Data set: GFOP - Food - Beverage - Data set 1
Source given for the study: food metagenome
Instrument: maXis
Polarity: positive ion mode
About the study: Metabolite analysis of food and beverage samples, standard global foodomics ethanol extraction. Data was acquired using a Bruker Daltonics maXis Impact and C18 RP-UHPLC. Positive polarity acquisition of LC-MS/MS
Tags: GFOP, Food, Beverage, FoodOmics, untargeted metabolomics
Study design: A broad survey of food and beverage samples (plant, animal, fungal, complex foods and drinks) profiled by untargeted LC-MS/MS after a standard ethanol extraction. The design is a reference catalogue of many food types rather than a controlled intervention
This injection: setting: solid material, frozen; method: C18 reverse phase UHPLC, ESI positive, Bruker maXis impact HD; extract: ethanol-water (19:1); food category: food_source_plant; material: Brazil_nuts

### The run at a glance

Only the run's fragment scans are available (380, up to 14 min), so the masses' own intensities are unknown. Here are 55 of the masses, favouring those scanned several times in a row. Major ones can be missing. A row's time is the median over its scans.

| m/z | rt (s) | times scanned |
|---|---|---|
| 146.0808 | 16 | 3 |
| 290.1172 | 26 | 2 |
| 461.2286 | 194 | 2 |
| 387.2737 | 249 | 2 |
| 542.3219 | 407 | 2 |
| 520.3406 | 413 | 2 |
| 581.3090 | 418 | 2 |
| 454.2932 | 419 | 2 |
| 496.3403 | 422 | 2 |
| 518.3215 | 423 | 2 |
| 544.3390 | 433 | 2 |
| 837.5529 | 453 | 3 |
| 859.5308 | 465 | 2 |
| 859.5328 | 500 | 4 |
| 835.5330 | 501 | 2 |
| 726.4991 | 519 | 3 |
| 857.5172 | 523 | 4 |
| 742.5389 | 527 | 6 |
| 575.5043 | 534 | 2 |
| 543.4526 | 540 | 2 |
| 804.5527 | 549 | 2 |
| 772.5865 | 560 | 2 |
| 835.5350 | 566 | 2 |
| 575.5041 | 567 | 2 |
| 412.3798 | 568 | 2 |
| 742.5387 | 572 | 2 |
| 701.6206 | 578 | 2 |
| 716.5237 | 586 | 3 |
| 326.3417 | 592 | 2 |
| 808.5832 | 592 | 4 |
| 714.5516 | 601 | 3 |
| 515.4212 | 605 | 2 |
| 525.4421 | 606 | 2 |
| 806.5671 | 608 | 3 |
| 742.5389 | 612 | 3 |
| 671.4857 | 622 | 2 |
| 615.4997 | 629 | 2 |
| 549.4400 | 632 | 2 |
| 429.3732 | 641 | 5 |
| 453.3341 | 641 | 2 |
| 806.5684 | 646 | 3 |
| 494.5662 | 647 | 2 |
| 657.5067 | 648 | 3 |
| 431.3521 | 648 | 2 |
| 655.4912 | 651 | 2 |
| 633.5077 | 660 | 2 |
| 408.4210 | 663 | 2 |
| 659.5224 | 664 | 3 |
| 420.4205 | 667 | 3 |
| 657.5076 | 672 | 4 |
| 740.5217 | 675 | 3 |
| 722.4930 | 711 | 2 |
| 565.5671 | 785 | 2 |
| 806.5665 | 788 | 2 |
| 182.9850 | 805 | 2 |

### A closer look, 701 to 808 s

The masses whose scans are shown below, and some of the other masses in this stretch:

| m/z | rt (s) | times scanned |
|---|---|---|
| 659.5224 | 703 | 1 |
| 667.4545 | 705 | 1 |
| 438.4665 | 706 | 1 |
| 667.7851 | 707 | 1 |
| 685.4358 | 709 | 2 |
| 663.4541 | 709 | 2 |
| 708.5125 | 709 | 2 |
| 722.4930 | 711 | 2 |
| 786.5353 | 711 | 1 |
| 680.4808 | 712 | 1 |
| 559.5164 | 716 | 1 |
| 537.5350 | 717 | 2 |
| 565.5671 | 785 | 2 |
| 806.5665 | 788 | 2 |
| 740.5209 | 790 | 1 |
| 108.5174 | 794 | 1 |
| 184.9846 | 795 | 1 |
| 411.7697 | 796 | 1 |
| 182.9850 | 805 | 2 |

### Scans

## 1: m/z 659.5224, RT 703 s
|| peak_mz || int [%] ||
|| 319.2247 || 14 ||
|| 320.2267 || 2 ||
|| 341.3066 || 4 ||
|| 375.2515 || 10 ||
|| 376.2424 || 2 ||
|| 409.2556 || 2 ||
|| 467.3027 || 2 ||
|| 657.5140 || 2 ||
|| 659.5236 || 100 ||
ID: Ion formula probably C39H72NaO6+.
Peak formulas, by exact mass:
  375.2515 C21H36NaO4+
  659.5236 precursor

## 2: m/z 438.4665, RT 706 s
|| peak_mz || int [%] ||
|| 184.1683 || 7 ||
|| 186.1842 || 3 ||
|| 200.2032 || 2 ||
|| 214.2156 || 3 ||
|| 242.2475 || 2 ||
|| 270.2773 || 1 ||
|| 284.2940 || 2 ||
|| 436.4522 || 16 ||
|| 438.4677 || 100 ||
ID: Ion formula probably C29H60NO+.

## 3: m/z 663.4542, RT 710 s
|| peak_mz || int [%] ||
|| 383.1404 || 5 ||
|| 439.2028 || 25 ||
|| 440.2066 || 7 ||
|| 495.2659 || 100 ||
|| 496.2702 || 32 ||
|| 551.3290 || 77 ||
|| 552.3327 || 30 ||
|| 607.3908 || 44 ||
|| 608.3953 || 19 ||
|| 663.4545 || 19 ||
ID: [M+H]+ of Tris(2,4-di-tert-butylphenyl)phosphate (C42H63O4P); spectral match. O(c1ccc(C(C)(C)C)cc1C(C)(C)C)P(=O)(Oc1ccc(C(C)(C)C)cc1C(C)(C)C)Oc1ccc(C(C)(C)C)cc1C(C)(C)C. (Organic acids and derivatives / Organic phosphoric acids and derivatives).
Peak formulas, by exact mass:
  383.1404 C22H24O4P+
  439.2028 C26H32O4P+
  495.2659 C30H40O4P+
  551.3290 C34H48O4P+
  607.3908 C38H56O4P+ (C4H8 lost)
  663.4545 precursor

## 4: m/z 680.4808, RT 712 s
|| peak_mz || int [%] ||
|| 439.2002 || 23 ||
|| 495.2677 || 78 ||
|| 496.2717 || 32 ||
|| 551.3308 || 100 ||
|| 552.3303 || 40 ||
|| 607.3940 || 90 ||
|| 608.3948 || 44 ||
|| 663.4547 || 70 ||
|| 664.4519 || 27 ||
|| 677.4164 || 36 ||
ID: Appears at about the same time as scan 3, and the two masses fit one molecule, C42H63O4P, as [M+H]+ there and [M+NH4]+ here. So this ion is probably C42H67NO4P+.

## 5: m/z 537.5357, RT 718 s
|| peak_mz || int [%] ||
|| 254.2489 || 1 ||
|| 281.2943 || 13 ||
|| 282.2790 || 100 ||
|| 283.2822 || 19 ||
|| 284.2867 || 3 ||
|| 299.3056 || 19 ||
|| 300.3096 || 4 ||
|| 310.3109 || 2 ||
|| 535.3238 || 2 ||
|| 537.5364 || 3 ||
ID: Tentatively N-[2-(hexadecanoylamino)ethyl]hexadecanamide, CCCCCCCCCCCCCCCC(=O)NCCNC(=O)CCCCCCCCCCCCCCC or a related isomer (C34H68N2O2, [M+H]+). Estimated probability 0.68. Likely class: Fatty Acyls.
Peak formulas, by exact mass:
  281.2943 C18H37N2+
  282.2790 C18H36NO+
  299.3056 C18H39N2O+
  537.5364 precursor

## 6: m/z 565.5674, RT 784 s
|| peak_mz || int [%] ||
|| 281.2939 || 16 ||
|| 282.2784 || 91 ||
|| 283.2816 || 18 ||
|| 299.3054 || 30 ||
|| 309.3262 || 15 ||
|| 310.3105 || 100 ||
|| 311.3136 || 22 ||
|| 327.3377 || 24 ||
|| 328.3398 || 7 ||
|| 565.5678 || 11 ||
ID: Tentatively N-[2-(hexadecanoylamino)ethyl]octadecanamide, CCCCCCCCCCCCCCCCCC(=O)NCCNC(=O)CCCCCCCCCCCCCCC or a related isomer (C36H72N2O2, [M+H]+). Estimated probability 0.64. Likely class: Fatty Acyls.
Peak formulas, by exact mass:
  281.2939 C18H37N2+
  282.2784 C18H36NO+
  299.3054 C18H39N2O+
  309.3262 C20H41N2+
  310.3105 C20H40NO+
  327.3377 C20H43N2O+
  565.5678 precursor

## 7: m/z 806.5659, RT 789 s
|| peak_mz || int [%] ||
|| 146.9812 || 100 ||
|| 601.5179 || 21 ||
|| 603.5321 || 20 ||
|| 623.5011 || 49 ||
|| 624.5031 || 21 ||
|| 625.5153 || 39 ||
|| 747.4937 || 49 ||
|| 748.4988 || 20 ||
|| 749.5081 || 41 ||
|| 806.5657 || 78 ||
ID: Ion formula probably C44H82NNaO8P+. Estimated probability 0.74. Likely class: Glycerophospholipids.
Peak formulas, by exact mass:
  146.9812 C2H5NaO4P+
  747.4937 C41H73NaO8P+ (C3H9N lost)
  749.5081 C41H75NaO8P+ (C3H7N lost)
  806.5657 precursor

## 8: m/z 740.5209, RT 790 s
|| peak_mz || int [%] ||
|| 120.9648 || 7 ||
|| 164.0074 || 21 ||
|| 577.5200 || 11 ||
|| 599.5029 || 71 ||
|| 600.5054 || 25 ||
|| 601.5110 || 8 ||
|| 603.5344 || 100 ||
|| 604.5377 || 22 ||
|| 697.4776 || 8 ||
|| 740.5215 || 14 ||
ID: Ion formula probably C41H75NO8P+. Estimated probability 0.84.
Peak formulas, by exact mass:
  577.5200 C37H69O4+
  599.5029 C39H67O4+
  603.5344 C39H71O4+
  697.4776 C39H70O8P+ (C2H5N lost)
  740.5215 precursor

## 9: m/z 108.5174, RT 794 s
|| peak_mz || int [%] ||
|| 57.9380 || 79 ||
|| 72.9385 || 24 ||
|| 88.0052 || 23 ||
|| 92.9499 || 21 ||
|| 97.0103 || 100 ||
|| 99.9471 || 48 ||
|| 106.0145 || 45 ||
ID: Reads as inorganic or metal-containing ion. A better scan would help confirm this. Estimated probability 0.78.

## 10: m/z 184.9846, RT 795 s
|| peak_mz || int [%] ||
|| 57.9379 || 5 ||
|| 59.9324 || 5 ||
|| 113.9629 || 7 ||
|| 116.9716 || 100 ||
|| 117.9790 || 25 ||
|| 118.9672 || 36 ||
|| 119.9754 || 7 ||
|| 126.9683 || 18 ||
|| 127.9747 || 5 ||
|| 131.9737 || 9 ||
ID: Reads as inorganic or metal-containing ion. Estimated probability 0.80.

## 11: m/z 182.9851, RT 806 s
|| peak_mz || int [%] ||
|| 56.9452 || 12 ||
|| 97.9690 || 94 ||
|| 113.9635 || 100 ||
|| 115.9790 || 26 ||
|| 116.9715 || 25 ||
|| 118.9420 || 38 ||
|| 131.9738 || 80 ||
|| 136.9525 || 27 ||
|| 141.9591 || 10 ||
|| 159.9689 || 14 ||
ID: Reads as inorganic or metal-containing ion. Estimated probability 0.80.

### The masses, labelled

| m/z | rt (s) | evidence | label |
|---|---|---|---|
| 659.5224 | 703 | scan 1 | tentatively C39H72NaO6+ |
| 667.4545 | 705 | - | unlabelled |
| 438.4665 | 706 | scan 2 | tentatively C29H60NO+ |
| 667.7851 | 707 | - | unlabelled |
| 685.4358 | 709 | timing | probably [M+Na]+ of the molecule that gives 663.4541 (putatively Tris(2,4-di-tert-butylphenyl)phosphate), usually a lab contaminant |
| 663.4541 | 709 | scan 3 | putatively Tris(2,4-di-tert-butylphenyl)phosphate, C42H63O4P [M+H]+, usually a lab contaminant |
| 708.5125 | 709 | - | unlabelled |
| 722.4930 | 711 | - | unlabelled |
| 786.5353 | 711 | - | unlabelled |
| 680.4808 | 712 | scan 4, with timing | probably [M+NH4]+ of the molecule that gives 663.4541 (putatively Tris(2,4-di-tert-butylphenyl)phosphate), usually a lab contaminant |
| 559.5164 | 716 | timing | probably [M+Na]+ of the molecule that gives 537.5350 (tentatively N-[2-(hexadecanoylamino)ethyl]hexadecanamide or an isomer), usually a lab contaminant |
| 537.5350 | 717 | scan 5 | tentatively N-[2-(hexadecanoylamino)ethyl]hexadecanamide or an isomer, C34H68N2O2 [M+H]+, usually a lab contaminant |
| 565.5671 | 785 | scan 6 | tentatively N-[2-(hexadecanoylamino)ethyl]octadecanamide or an isomer, C36H72N2O2 [M+H]+, usually a lab contaminant |
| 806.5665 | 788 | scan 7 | tentatively C44H82NNaO8P+ |
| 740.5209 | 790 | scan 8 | tentatively C41H75NO8P+ |
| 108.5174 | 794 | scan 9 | probably an inorganic or metal-containing ion |
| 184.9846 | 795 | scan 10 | probably an inorganic or metal-containing ion |
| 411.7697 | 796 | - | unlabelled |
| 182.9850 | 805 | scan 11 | probably an inorganic or metal-containing ion |

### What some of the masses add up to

- At 709 s, 3 masses probably come from one molecule, putatively Tris(2,4-di-tert-butylphenyl)phosphate (C42H63O4P), usually a lab contaminant: 663.4541 [M+H]+, 685.4358 [M+Na]+ and 680.4808 [M+NH4]+.
- At 717 s, 2 masses probably come from one molecule, tentatively N-[2-(hexadecanoylamino)ethyl]hexadecanamide or an isomer (C34H68N2O2), usually a lab contaminant: 537.5350 [M+H]+ and 559.5164 [M+Na]+.